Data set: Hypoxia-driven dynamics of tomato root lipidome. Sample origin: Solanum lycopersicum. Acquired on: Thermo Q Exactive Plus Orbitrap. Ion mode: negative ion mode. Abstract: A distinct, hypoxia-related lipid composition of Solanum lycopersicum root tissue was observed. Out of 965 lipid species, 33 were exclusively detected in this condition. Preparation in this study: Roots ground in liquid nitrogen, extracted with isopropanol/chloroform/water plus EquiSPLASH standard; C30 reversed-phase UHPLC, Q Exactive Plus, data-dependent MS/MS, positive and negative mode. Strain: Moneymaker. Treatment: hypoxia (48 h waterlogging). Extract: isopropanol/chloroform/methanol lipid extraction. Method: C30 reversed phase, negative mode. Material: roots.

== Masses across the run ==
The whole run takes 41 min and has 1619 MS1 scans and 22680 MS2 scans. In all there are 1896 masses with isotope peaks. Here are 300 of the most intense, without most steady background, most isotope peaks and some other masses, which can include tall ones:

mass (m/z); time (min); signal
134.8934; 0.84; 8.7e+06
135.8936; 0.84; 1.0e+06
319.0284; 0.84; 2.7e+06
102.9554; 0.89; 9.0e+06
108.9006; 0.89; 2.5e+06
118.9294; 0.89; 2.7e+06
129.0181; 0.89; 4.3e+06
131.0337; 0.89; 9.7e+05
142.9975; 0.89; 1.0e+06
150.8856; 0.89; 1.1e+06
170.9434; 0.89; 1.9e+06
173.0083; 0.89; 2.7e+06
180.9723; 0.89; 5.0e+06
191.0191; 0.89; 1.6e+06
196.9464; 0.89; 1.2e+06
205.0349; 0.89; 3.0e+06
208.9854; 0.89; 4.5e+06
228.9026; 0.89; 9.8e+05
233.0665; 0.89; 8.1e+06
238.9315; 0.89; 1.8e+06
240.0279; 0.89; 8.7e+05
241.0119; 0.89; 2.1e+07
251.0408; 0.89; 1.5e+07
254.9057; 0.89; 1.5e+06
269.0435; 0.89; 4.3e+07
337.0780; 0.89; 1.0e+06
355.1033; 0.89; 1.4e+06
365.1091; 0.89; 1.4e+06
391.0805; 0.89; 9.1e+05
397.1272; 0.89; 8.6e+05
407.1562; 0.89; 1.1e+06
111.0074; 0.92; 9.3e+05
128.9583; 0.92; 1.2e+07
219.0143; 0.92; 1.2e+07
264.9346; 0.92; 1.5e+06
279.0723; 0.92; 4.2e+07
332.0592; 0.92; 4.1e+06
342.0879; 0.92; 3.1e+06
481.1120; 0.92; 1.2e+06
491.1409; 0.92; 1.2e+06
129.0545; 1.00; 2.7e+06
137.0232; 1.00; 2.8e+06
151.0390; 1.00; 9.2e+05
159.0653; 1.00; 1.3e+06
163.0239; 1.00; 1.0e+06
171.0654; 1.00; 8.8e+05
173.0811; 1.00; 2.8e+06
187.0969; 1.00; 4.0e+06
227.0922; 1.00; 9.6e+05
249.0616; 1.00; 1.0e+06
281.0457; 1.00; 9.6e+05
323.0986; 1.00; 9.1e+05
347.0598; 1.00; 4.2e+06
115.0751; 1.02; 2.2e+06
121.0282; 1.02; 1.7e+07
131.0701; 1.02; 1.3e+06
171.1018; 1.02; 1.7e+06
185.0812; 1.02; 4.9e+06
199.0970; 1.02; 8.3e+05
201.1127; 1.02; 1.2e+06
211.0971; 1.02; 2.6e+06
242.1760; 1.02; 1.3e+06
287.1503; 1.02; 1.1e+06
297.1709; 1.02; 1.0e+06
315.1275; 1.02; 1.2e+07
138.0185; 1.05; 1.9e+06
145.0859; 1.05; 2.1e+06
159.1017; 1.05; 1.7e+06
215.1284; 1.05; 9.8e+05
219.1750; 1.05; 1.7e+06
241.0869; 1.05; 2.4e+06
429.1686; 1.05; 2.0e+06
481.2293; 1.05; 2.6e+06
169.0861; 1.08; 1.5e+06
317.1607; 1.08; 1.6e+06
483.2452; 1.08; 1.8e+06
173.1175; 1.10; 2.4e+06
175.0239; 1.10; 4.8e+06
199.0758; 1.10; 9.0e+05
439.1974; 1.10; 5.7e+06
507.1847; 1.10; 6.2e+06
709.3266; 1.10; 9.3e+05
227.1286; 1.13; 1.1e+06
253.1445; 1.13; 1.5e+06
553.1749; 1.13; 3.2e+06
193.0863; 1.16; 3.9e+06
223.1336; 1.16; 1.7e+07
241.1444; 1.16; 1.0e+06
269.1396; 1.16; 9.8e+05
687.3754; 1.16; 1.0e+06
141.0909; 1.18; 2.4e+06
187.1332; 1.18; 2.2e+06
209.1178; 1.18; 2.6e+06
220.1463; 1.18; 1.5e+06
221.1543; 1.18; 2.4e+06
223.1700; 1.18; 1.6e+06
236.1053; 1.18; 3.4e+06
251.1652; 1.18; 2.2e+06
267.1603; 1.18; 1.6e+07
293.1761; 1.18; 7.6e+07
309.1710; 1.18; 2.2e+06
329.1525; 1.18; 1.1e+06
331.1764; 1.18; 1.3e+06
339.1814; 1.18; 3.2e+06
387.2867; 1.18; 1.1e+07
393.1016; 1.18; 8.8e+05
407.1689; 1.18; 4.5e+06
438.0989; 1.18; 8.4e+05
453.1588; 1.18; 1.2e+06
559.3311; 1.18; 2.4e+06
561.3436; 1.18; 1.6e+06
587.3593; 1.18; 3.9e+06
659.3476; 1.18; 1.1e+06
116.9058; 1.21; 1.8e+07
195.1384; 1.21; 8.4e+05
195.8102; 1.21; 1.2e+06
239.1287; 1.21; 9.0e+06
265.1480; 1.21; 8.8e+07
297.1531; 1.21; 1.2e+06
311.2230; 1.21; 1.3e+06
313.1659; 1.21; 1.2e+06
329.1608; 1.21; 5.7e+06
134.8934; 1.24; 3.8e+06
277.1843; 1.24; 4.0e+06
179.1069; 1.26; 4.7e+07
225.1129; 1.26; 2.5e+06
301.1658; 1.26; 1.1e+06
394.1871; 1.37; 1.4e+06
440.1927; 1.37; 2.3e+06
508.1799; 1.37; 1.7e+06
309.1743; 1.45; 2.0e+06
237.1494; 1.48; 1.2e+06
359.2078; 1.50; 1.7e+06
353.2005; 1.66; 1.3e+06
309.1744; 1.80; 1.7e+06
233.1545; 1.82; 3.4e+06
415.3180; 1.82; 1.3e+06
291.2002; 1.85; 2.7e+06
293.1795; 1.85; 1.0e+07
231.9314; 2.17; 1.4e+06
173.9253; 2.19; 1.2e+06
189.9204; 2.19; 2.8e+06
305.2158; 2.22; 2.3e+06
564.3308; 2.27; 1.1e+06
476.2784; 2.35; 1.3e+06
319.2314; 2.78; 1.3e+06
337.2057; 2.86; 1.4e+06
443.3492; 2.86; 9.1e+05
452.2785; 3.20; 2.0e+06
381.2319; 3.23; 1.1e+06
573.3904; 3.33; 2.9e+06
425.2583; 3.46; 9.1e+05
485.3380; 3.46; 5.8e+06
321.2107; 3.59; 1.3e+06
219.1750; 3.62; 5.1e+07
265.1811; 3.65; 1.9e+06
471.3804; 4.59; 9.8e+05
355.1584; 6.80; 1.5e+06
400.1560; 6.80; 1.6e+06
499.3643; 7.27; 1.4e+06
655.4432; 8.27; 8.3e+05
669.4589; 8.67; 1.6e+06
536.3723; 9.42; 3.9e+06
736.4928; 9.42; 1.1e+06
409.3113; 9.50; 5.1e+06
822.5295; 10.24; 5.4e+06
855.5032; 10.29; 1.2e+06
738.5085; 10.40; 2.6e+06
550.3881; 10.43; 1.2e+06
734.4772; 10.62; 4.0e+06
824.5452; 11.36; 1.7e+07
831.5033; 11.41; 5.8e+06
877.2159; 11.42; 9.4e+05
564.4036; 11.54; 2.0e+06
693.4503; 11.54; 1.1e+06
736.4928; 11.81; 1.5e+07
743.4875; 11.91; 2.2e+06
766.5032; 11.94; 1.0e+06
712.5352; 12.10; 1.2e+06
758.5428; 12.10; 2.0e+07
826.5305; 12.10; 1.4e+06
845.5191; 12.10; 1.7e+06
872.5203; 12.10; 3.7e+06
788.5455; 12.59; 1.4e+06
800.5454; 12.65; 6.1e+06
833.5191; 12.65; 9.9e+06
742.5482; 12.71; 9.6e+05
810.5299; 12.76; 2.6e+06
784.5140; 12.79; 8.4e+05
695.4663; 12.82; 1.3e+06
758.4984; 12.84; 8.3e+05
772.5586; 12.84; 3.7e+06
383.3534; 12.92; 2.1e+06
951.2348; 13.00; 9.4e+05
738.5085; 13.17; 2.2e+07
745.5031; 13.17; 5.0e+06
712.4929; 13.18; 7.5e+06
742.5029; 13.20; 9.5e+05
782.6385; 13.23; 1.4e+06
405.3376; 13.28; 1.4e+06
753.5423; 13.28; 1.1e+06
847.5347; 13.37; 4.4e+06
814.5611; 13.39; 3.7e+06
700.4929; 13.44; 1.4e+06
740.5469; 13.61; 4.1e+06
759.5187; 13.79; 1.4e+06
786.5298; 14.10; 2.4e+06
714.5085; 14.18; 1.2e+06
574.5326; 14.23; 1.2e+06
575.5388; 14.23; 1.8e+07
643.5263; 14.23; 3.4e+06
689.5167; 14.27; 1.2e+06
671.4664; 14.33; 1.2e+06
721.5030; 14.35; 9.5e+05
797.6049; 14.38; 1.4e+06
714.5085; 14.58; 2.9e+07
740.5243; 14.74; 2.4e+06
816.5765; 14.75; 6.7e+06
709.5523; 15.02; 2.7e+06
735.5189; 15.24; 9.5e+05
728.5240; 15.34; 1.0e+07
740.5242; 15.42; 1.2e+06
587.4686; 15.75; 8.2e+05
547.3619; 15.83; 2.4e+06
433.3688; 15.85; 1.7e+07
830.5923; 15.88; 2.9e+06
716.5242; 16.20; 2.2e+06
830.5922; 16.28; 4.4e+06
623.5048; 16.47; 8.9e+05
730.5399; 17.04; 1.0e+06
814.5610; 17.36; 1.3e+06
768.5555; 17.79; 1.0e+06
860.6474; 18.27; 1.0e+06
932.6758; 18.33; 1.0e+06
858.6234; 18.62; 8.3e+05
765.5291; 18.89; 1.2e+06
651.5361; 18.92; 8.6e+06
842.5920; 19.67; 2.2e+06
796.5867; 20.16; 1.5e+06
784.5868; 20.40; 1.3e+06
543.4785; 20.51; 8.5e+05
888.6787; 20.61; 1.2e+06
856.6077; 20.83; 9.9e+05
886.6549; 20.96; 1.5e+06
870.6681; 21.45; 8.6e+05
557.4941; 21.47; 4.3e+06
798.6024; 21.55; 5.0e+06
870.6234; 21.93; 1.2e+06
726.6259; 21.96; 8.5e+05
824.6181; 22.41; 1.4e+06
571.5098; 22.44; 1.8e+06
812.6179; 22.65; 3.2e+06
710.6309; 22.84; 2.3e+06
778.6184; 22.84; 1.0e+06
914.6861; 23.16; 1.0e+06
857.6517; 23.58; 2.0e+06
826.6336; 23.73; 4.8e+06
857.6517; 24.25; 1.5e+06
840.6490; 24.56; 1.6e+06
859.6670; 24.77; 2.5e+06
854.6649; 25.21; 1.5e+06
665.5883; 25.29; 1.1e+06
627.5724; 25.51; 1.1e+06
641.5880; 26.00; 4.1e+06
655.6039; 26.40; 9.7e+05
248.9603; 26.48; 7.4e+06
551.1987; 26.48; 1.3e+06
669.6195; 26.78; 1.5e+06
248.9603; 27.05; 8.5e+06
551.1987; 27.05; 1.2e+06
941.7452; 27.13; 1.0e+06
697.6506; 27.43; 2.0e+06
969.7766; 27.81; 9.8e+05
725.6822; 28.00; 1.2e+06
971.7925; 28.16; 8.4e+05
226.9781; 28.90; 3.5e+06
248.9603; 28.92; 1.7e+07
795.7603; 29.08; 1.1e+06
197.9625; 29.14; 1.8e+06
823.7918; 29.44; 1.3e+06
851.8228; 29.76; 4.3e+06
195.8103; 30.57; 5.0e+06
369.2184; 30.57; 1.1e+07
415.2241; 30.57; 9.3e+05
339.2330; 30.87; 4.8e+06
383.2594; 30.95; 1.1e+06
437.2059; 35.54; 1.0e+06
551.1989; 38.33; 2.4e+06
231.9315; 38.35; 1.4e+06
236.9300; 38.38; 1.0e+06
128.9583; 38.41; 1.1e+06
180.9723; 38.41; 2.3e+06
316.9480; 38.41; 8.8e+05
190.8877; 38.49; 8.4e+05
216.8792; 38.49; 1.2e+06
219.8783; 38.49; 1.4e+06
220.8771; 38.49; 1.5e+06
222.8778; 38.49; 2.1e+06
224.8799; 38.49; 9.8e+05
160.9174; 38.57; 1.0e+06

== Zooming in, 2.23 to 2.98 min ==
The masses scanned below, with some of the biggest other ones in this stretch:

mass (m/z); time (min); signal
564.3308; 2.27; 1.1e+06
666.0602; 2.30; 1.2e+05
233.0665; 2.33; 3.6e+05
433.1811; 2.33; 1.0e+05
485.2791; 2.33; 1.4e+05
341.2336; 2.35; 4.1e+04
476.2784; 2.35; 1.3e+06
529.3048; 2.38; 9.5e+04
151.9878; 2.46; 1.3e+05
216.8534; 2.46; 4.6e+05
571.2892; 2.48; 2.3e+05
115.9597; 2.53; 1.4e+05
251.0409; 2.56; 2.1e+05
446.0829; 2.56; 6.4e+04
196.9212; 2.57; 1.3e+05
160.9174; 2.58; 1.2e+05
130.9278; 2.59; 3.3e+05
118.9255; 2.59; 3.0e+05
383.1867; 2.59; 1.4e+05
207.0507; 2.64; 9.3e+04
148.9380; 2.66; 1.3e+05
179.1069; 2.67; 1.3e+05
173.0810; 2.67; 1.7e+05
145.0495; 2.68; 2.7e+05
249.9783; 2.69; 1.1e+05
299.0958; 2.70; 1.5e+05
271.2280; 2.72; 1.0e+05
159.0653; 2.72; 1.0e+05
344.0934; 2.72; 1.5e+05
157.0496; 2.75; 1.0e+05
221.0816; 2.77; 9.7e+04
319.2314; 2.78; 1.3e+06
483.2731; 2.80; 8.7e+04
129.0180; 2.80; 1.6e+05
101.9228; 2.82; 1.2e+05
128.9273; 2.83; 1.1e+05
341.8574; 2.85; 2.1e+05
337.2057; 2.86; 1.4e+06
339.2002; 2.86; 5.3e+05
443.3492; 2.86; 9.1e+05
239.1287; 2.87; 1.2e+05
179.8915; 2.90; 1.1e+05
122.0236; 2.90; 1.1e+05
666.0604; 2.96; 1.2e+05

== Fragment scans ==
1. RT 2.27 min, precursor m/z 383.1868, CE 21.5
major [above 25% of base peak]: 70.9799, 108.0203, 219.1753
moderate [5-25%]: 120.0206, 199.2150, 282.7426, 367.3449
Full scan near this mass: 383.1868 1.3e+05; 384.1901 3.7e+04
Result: Tentative composition C23H27O5-.
Fragment ions: m/z 219.1753 C15H23O-

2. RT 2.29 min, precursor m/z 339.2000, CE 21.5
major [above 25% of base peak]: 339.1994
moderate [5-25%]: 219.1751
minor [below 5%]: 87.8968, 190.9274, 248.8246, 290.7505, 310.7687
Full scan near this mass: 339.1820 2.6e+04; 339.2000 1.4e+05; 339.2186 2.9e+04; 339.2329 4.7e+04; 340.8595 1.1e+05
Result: Tentative composition C19H31O3S-. A better scan would help confirm this.

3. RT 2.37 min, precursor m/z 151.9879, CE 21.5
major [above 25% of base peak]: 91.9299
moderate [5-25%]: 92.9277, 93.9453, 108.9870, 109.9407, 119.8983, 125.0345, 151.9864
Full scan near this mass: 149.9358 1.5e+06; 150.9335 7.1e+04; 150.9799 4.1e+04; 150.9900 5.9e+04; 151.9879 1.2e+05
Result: Likely inorganic or metal-containing ion.

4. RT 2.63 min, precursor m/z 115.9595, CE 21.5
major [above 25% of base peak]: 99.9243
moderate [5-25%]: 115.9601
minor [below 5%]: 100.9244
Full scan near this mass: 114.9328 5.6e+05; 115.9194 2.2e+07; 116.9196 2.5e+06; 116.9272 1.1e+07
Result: Likely inorganic or metal-containing ion. A better scan would help confirm this. The spectrum may be mixed.

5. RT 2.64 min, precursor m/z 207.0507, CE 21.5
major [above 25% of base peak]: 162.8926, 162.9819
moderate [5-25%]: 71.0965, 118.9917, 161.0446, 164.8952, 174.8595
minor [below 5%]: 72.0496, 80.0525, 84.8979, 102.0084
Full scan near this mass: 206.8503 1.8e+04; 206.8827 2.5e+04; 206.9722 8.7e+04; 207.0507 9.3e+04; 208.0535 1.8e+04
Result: Likely inorganic or metal-containing ion. The spectrum may be mixed.

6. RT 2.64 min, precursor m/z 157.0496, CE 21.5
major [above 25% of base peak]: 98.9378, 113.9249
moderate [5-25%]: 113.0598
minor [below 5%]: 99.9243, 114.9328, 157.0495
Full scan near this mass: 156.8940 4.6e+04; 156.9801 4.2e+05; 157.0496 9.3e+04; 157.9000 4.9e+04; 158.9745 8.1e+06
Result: Likely inorganic or metal-containing ion. The spectrum may be mixed.

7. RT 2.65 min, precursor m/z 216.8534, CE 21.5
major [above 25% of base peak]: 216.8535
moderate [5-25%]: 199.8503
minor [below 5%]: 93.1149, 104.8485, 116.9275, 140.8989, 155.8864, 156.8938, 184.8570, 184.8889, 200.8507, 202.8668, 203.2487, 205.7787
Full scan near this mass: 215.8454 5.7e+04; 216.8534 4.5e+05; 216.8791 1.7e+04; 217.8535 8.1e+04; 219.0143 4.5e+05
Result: Likely inorganic or metal-containing ion.

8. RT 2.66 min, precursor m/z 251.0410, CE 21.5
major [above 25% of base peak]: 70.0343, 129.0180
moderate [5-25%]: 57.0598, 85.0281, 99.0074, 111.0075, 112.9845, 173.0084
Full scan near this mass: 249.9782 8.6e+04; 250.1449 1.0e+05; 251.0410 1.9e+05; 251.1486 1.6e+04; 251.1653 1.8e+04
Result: Tentative composition C8H11O9-.

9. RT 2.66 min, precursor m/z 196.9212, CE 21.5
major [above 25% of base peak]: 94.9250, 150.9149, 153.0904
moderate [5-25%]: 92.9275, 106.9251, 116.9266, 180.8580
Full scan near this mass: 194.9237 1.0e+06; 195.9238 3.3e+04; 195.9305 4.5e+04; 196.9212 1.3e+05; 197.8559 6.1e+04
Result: Likely inorganic or metal-containing ion.

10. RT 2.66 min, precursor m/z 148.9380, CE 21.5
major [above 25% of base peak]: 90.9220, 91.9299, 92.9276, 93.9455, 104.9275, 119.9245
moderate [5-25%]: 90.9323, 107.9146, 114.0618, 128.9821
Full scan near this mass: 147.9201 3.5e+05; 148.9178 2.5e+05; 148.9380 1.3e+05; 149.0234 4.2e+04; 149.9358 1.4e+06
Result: Likely inorganic or metal-containing ion. The spectrum may be mixed.

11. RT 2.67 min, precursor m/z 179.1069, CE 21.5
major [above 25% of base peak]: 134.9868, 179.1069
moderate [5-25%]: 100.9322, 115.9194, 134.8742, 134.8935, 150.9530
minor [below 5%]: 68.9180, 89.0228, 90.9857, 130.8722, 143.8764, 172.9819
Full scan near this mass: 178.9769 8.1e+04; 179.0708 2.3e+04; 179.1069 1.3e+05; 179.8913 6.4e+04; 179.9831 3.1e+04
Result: Likely inorganic or metal-containing ion. The spectrum may be mixed.

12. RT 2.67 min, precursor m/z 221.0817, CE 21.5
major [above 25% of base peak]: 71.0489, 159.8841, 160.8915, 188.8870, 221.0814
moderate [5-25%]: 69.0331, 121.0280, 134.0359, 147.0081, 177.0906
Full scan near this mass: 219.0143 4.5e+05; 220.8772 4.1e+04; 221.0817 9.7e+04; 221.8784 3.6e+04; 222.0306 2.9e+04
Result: Tentatively Monobutyl phthalate, CCCCOC(=O)c1ccccc1C(=O)O (C12H14O4, [M-H]-).

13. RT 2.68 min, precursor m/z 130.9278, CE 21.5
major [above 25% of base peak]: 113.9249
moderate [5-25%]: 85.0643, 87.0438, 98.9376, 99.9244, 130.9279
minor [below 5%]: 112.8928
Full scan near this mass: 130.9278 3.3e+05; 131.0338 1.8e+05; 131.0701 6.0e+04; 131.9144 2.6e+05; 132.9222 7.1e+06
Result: Likely inorganic or metal-containing ion.

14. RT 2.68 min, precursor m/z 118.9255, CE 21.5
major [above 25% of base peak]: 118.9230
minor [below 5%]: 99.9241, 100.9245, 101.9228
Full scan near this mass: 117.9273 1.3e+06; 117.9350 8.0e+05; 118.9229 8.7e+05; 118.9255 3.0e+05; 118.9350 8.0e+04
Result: Likely inorganic or metal-containing ion.

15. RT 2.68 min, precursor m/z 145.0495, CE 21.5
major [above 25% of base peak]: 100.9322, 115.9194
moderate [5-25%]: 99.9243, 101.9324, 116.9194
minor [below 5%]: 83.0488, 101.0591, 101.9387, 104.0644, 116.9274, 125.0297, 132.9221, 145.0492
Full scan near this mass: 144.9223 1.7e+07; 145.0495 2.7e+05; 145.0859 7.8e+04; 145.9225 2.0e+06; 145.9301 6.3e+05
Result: Likely inorganic or metal-containing ion. The spectrum may be mixed.

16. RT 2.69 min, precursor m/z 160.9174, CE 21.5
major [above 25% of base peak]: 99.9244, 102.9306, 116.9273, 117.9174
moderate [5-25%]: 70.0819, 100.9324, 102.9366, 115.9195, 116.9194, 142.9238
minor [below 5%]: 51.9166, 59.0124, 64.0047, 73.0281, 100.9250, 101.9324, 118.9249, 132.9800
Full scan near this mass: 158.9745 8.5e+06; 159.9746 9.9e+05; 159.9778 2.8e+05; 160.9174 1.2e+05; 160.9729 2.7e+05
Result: Likely inorganic or metal-containing ion. The spectrum may be mixed.

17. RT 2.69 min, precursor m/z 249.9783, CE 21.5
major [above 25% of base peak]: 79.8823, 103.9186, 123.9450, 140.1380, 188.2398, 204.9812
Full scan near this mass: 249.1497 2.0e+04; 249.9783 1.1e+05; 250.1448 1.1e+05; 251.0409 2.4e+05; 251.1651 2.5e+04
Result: Likely inorganic or metal-containing ion. A better scan would help confirm this.

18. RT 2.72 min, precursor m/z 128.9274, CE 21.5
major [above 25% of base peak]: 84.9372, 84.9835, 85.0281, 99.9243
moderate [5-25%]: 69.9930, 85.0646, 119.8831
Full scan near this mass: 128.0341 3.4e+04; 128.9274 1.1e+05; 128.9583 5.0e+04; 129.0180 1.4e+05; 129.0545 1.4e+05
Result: Likely inorganic or metal-containing ion. The spectrum may be mixed.

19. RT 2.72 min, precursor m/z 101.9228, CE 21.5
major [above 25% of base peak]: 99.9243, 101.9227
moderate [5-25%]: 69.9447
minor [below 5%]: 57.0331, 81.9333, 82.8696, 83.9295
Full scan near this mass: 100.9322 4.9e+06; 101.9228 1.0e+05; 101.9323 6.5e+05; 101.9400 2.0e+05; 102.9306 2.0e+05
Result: Likely inorganic or metal-containing ion. A better scan would help confirm this. The spectrum may be mixed.

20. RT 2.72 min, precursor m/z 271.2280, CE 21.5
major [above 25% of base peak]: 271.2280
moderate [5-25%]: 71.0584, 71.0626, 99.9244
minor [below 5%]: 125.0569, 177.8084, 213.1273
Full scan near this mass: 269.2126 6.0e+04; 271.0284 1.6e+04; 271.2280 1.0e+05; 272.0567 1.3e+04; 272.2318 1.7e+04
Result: Tentative composition C16H31O3-.

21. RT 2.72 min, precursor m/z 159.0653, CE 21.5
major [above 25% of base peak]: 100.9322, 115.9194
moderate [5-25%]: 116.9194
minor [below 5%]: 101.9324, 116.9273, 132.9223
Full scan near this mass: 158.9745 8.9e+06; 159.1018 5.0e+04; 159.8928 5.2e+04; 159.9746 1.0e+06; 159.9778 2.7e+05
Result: Likely inorganic or metal-containing ion. The spectrum may be mixed.

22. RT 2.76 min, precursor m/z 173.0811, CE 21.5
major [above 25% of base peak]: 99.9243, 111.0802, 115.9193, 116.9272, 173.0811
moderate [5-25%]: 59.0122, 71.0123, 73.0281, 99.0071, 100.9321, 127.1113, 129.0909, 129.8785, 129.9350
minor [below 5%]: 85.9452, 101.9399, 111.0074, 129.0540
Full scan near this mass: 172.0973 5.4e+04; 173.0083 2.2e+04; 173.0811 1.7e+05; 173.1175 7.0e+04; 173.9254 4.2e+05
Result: Likely inorganic or metal-containing ion.

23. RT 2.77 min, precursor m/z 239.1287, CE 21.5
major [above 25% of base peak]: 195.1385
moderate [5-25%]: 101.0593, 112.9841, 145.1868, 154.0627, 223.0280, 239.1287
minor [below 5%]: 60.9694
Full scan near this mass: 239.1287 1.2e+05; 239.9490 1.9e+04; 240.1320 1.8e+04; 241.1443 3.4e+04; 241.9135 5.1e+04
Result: Ion C13H19O4-, likely [M-H]- of C13H20O4; structure open. A better scan would help confirm this.
Fragment ions: m/z 154.0627 C8H10O3-•; m/z 195.1385 C12H19O2- loss of CO2; m/z 239.1287 C13H19O4- (precursor)

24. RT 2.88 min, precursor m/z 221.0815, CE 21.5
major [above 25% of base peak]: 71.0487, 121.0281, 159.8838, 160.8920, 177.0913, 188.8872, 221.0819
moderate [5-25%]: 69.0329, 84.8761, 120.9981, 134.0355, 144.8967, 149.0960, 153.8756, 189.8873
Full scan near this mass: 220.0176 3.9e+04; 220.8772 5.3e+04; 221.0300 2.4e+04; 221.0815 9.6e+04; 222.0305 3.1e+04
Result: Tentatively Monobutyl phthalate, CCCCOC(=O)c1ccccc1C(=O)O (C12H14O4, [M-H]-).

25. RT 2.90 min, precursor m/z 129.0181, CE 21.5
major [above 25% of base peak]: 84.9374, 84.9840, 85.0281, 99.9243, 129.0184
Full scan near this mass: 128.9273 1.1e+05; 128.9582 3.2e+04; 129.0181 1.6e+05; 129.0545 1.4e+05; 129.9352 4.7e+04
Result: Likely inorganic or metal-containing ion. The spectrum may be mixed.

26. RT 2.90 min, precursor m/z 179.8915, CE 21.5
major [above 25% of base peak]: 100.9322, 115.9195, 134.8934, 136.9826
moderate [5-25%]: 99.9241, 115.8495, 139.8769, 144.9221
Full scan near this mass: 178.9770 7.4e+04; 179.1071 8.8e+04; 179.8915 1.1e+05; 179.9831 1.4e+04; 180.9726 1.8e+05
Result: Likely inorganic or metal-containing ion.

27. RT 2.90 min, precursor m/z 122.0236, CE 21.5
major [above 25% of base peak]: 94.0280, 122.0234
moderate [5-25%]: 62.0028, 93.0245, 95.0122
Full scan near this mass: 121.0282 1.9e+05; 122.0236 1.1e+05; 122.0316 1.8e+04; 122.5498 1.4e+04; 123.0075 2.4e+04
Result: Likely inorganic or metal-containing ion. A better scan would help confirm this.

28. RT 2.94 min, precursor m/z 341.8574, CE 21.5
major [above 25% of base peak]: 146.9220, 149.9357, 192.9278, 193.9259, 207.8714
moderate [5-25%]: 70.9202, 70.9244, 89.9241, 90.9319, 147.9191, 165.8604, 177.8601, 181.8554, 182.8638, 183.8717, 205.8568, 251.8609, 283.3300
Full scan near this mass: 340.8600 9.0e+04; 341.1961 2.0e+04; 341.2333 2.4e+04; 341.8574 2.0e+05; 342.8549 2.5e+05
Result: Likely inorganic or metal-containing ion.

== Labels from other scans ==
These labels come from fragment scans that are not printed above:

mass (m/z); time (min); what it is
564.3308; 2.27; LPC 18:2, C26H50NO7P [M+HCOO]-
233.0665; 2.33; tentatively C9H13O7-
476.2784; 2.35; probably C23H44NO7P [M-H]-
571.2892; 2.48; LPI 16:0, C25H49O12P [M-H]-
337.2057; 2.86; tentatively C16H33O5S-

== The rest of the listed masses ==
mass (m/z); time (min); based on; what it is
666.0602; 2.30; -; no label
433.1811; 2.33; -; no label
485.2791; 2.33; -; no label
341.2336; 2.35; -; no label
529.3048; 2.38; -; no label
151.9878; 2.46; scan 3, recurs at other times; probably an inorganic or metal-containing ion (perhaps background, or a peak's tail)
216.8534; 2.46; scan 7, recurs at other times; probably an inorganic or metal-containing ion (perhaps background, or a peak's tail)
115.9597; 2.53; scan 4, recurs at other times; probably an inorganic or metal-containing ion (perhaps background, or a peak's tail)
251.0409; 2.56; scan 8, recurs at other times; tentatively C8H11O9- (perhaps background, or a peak's tail)
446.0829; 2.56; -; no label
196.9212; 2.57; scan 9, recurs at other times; probably an inorganic or metal-containing ion (perhaps background, or a peak's tail)
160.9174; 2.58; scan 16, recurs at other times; probably an inorganic or metal-containing ion (perhaps background, or a peak's tail)
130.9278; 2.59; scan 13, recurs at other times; probably an inorganic or metal-containing ion (perhaps background, or a peak's tail)
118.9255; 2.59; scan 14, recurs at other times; probably an inorganic or metal-containing ion (perhaps background, or a peak's tail)
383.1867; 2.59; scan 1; tentatively C23H27O5-
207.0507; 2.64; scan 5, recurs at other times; probably an inorganic or metal-containing ion (perhaps background, or a peak's tail)
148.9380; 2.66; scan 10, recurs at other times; probably an inorganic or metal-containing ion (perhaps background, or a peak's tail)
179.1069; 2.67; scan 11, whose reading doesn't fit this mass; no label
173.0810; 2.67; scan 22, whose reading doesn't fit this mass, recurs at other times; no label (perhaps background, or a peak's tail)
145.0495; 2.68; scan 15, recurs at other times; probably an inorganic or metal-containing ion (perhaps background, or a peak's tail)
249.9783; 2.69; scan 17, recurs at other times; probably an inorganic or metal-containing ion (perhaps background, or a peak's tail)
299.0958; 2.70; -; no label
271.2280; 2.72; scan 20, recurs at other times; tentatively C16H31O3- (perhaps background, or a peak's tail)
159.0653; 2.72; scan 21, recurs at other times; probably an inorganic or metal-containing ion (perhaps background, or a peak's tail)
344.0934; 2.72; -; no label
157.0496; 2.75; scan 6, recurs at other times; probably an inorganic or metal-containing ion (perhaps background, or a peak's tail)
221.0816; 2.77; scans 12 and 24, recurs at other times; tentatively Monobutyl phthalate, C12H14O4 [M-H]-, usually a lab contaminant (perhaps background, or a peak's tail)
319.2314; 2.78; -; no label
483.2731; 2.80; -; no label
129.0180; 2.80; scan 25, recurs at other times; probably an inorganic or metal-containing ion (perhaps background, or a peak's tail)
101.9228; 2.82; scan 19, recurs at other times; probably an inorganic or metal-containing ion (perhaps background, or a peak's tail)
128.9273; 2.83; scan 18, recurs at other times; probably an inorganic or metal-containing ion (perhaps background, or a peak's tail)
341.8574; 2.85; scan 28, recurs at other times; probably an inorganic or metal-containing ion (perhaps background, or a peak's tail)
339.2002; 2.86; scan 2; tentatively C19H31O3S-
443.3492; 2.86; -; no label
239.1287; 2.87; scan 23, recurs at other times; probably C13H20O4 [M-H]- (perhaps background, or a peak's tail)
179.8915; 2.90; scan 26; probably an inorganic or metal-containing ion
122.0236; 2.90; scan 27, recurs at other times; probably an inorganic or metal-containing ion (perhaps background, or a peak's tail)
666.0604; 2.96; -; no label